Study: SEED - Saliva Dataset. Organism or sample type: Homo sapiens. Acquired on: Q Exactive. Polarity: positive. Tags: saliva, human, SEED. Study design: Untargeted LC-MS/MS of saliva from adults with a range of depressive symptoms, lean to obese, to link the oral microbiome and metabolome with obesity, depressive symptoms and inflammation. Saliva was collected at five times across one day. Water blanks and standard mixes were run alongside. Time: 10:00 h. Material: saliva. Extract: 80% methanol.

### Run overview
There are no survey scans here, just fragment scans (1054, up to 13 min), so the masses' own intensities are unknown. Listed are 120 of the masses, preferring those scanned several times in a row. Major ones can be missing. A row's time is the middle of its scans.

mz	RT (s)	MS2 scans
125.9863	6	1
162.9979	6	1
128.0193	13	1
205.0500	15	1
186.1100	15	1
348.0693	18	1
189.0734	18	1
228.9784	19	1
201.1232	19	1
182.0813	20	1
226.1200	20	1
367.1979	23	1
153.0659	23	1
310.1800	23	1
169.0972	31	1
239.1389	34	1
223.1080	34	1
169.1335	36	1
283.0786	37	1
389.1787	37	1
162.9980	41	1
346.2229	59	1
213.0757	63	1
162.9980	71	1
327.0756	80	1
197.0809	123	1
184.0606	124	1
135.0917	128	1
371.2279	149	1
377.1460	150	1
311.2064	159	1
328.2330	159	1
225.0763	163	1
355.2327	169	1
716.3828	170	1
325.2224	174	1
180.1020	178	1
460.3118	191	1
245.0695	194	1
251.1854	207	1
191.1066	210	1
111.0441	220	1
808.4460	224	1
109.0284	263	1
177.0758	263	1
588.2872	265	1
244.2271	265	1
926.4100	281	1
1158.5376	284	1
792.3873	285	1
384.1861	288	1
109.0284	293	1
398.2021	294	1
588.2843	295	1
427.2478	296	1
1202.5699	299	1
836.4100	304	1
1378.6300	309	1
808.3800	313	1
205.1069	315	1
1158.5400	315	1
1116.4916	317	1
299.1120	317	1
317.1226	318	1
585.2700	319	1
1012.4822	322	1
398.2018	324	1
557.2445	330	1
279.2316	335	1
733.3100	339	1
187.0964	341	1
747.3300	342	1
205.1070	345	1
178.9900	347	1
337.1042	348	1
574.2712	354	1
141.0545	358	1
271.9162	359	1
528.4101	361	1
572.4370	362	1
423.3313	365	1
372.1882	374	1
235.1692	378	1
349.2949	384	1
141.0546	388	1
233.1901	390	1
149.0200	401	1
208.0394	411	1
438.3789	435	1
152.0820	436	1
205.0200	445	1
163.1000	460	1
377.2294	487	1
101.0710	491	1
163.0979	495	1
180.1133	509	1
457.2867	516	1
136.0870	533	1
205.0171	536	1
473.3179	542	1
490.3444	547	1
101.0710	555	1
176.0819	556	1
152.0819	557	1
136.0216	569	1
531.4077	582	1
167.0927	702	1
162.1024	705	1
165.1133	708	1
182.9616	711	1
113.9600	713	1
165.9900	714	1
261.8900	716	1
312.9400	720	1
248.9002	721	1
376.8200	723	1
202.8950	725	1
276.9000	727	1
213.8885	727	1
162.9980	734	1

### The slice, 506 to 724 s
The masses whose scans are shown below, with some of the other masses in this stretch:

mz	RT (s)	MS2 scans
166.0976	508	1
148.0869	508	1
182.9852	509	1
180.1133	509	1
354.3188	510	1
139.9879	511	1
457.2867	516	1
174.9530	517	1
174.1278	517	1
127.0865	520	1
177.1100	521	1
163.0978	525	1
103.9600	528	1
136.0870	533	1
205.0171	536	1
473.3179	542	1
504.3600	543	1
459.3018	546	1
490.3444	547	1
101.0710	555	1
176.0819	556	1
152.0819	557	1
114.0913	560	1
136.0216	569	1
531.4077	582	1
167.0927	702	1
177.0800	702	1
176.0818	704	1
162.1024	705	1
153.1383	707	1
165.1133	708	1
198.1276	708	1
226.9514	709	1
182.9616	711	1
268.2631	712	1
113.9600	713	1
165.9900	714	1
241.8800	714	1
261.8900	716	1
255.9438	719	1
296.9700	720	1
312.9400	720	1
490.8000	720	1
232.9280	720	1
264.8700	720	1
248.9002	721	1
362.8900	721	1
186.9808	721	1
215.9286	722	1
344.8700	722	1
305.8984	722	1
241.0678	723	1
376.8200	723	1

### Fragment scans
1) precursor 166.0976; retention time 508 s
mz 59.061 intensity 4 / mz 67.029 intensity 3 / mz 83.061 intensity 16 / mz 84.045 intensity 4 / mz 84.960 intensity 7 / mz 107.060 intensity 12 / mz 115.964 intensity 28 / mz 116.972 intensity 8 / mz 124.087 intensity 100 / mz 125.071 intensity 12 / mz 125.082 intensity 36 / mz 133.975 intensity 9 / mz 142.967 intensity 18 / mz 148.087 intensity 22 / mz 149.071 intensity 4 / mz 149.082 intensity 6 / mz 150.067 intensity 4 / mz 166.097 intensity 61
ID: C8H12N3O+; most likely C8H11N3O as [M+H]+. No structure assigned.
Peaks:
166.097 C8H12N3O+ precursor
149.071 C8H9N2O+ (NH3 lost)
148.087 C8H10N3+ (H2O lost)
125.071 C6H9N2O+ (C2H3N lost)
124.087 C6H10N3+ (C2H2O lost)
107.060 C6H7N2+ (C2H5NO lost)
83.061 C4H7N2+ (C4H5NO lost)
Structure candidates for C8H11N3O [M+H]+, most likely first:
N-(2,5-dimethylpyrimidin-4-yl)acetamide, CC(=O)Nc1nc(C)ncc1C (in silico) (0.09)
CC(=O)Nc1cnc(C)nc1C (in silico) (0.04)
CC(=O)Nc1nc(C)cnc1C (in silico) (0.04)
something else (0.83)

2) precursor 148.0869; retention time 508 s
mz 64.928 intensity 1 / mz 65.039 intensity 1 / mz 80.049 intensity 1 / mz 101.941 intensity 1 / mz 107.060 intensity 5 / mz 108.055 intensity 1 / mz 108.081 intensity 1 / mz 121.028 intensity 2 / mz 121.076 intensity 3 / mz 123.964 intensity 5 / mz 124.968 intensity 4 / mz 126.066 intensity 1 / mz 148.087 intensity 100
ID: Ion formula C8H10N3+; adduct and structure open.

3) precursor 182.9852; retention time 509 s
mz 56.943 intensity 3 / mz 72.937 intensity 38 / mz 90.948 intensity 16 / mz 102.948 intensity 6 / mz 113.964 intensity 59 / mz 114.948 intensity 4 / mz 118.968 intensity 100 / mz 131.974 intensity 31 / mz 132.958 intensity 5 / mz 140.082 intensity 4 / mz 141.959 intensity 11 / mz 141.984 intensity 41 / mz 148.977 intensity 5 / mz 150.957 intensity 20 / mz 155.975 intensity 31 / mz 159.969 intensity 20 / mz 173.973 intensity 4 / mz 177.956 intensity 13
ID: Likely inorganic or metal-containing ion.

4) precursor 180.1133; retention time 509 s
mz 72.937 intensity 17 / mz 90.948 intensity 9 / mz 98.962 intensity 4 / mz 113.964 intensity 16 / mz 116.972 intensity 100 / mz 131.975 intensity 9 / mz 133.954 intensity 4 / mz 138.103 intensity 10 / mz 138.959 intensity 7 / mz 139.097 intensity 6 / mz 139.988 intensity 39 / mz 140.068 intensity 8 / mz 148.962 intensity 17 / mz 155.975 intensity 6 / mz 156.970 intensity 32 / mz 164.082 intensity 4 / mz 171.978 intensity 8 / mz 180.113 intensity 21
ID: Ion formula probably C9H14N3O+. The call may need more than this one scan. Some main peaks are unassigned, so the spectrum may be mixed.

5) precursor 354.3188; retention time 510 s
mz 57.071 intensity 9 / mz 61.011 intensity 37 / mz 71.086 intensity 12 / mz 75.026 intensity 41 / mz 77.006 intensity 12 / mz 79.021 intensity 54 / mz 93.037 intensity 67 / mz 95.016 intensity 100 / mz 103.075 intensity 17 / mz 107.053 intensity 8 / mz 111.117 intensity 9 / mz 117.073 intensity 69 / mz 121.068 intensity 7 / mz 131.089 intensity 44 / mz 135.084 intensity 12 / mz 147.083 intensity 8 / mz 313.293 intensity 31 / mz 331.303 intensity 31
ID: Low-mass fragments fit 111.117 C8H15+, 103.075 C5H11O2+, 71.086 C5H11+.

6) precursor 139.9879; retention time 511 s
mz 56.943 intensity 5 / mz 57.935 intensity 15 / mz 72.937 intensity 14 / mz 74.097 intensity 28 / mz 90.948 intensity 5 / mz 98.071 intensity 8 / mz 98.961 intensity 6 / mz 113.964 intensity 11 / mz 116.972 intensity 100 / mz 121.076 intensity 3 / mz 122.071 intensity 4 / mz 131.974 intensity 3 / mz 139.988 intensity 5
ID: Reads as nickel adduct ion (NiC4H6N2+).

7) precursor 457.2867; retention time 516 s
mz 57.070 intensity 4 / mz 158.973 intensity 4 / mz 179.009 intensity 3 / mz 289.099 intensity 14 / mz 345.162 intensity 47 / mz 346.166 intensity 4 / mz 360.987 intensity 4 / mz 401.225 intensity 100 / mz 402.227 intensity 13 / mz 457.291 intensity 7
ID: C28H42O3P+; most likely C28H41O3P as [M+H]+. No structure assigned.
Peaks:
457.291 C28H42O3P+ precursor
401.225 C24H34O3P+ (C4H8 lost)
345.162 C20H26O3P+ (C8H16 lost)
289.099 C16H18O3P+ (C12H24 lost)
57.070 C4H9+
Structure candidates for C28H41O3P [M+H]+, most likely first:
CC(C)(C)c1cc(C(C)(C)C)c2op(O)oc3c(C(C)(C)C)cc(C(C)(C)C)cc3c2c1 (0.27)
something else (0.73)

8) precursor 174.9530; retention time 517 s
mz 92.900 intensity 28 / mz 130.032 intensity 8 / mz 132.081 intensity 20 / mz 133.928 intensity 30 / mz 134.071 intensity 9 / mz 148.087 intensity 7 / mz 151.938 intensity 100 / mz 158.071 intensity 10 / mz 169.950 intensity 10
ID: Likely inorganic or metal-containing ion.

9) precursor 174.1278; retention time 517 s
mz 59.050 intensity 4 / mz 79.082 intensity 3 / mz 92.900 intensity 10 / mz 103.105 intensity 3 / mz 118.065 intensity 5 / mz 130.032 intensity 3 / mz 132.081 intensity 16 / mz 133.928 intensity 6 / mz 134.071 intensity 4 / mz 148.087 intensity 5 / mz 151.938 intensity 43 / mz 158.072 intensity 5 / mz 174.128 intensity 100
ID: Ion formula probably C12H16N+.

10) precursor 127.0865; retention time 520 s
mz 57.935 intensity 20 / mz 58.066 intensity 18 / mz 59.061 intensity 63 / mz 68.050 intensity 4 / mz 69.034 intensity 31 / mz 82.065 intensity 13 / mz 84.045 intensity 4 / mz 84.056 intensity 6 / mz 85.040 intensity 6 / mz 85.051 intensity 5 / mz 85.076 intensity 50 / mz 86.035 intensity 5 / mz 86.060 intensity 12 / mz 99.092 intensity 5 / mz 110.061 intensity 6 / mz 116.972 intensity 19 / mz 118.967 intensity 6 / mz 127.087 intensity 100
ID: C6H11N2O+; most likely C6H10N2O as [M+H]+. No structure assigned.
Peaks:
127.087 C6H11N2O+ precursor
110.061 C6H8NO+ (NH3 lost)
99.092 C5H11N2+ (CO lost)
86.060 C4H8NO+ (C2H3N lost)
85.076 C4H9N2+ (C2H2O lost)
85.040 C3H5N2O+ (C3H6 lost)
84.045 C4H6NO+ (C2H5N lost)
82.065 C5H8N+ (CH3NO lost)
69.034 C4H5O+ (C2H6N2 lost)
68.050 C4H6N+ (C2H5NO lost)
59.061 C2H7N2+ (C4H4O lost)
58.066 C3H8N+ (C3H3NO lost)
Structure candidates for C6H10N2O [M+H]+, most likely first:
2,4-dimethyl-4,5-dihydro-1H-pyrimidin-6-one, CC1=NC(C)CC(=O)N1 (0.45)
2-methyl-1,4,5,6-tetrahydro-1,3-diazepin-7-one, CC1=NCCCC(=O)N1 (0.06)
something else (0.49)

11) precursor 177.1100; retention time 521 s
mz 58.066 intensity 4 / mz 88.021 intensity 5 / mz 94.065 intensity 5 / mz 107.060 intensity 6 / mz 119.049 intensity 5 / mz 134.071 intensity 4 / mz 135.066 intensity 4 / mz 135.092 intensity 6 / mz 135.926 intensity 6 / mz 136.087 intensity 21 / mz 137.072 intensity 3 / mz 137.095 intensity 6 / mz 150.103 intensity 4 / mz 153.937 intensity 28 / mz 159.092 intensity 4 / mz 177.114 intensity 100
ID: Low-mass fragments fit 94.065 C6H8N+, 58.066 C3H8N+.

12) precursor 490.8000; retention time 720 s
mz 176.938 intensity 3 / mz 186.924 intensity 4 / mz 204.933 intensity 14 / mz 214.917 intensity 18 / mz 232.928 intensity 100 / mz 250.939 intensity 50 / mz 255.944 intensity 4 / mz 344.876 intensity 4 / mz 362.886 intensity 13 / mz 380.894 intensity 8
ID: Likely inorganic or metal-containing ion.

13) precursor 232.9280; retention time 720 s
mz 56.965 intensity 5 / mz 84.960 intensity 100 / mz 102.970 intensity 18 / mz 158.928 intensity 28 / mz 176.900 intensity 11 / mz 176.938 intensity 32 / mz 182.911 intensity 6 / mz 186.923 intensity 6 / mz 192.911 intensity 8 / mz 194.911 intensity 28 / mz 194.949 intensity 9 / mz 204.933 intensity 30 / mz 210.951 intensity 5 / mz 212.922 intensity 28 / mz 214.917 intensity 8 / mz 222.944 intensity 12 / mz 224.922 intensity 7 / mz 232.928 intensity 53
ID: Likely inorganic or metal-containing ion.

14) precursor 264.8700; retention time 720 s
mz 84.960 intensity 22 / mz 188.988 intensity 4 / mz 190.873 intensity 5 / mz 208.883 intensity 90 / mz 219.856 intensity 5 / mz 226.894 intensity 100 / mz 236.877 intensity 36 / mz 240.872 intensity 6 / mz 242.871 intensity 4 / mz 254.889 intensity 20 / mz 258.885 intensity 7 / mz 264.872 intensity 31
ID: Likely inorganic or metal-containing ion.

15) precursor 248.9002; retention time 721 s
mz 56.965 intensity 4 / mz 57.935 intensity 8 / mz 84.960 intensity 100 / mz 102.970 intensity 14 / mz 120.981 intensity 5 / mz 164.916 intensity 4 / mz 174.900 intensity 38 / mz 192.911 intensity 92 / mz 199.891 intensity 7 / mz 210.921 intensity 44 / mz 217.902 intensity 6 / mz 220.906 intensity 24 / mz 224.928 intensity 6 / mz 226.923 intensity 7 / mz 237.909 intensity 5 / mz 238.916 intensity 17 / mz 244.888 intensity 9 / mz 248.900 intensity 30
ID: Likely inorganic or metal-containing ion.

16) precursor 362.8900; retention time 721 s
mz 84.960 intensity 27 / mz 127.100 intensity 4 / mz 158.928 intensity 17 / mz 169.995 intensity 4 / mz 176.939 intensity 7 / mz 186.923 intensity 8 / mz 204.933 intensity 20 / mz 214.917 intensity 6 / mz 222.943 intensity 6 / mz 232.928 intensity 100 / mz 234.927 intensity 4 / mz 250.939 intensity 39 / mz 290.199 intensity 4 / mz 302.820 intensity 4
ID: Likely inorganic or metal-containing ion.

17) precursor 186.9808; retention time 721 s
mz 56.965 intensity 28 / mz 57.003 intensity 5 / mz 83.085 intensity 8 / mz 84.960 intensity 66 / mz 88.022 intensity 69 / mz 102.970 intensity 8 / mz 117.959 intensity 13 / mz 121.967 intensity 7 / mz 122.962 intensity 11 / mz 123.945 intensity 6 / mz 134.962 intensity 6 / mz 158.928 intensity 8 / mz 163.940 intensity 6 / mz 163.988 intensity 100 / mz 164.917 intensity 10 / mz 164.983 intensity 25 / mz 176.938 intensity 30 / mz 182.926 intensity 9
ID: Likely inorganic or metal-containing ion.

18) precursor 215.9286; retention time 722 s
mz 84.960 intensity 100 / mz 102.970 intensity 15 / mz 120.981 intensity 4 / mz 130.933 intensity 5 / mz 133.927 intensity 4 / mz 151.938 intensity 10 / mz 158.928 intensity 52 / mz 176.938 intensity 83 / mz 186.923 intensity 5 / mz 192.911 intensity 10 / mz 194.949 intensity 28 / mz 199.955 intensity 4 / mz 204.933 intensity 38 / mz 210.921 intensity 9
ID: Likely inorganic or metal-containing ion.

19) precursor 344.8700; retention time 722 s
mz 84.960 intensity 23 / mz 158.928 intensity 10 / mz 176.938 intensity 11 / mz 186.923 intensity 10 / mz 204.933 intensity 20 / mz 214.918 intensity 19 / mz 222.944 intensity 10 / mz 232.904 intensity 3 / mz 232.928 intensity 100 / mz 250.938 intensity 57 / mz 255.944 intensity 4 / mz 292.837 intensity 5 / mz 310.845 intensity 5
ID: Likely inorganic or metal-containing ion.

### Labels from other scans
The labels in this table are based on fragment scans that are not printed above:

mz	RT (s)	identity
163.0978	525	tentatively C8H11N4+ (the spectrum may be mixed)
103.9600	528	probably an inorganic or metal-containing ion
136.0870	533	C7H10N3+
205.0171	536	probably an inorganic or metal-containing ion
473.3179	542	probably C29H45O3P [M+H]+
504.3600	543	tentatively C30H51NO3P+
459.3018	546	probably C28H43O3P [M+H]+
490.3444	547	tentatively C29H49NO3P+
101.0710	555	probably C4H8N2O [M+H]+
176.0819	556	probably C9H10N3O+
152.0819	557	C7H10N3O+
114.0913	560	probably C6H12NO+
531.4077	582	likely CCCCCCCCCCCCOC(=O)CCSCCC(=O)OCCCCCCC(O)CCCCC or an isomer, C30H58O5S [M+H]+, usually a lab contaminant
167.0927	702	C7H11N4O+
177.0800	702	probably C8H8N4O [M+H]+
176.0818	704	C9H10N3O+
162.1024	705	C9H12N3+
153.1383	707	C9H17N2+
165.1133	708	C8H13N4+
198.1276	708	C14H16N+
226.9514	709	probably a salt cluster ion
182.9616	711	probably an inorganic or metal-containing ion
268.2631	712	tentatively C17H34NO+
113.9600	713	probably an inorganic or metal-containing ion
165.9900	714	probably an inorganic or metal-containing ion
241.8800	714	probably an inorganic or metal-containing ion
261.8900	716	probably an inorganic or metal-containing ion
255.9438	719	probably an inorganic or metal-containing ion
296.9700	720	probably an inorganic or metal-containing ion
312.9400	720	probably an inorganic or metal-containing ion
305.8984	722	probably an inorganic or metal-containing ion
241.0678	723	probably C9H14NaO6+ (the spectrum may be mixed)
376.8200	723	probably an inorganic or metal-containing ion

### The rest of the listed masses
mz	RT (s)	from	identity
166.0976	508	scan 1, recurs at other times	probably C8H11N3O [M+H]+ (perhaps background, or a peak's tail)
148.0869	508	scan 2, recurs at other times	probably C8H10N3+ (perhaps background, or a peak's tail)
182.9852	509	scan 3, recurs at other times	probably an inorganic or metal-containing ion (perhaps background, or a peak's tail)
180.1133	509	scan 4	tentatively C9H14N3O+ (the spectrum may be mixed)
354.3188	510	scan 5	unknown
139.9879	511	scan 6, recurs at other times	probably a nickel adduct ion (perhaps background, or a peak's tail)
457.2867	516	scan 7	probably C28H41O3P [M+H]+
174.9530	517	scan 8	probably an inorganic or metal-containing ion
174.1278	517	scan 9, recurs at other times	tentatively C12H16N+ (perhaps background, or a peak's tail)
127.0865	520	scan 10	probably C6H10N2O [M+H]+
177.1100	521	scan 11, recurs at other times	unknown (perhaps background, or a peak's tail)
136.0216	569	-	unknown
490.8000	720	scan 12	probably an inorganic or metal-containing ion
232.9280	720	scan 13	probably an inorganic or metal-containing ion
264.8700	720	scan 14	probably an inorganic or metal-containing ion
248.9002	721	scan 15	probably an inorganic or metal-containing ion
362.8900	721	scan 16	probably an inorganic or metal-containing ion
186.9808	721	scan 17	probably an inorganic or metal-containing ion
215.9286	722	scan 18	probably an inorganic or metal-containing ion
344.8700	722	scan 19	probably an inorganic or metal-containing ion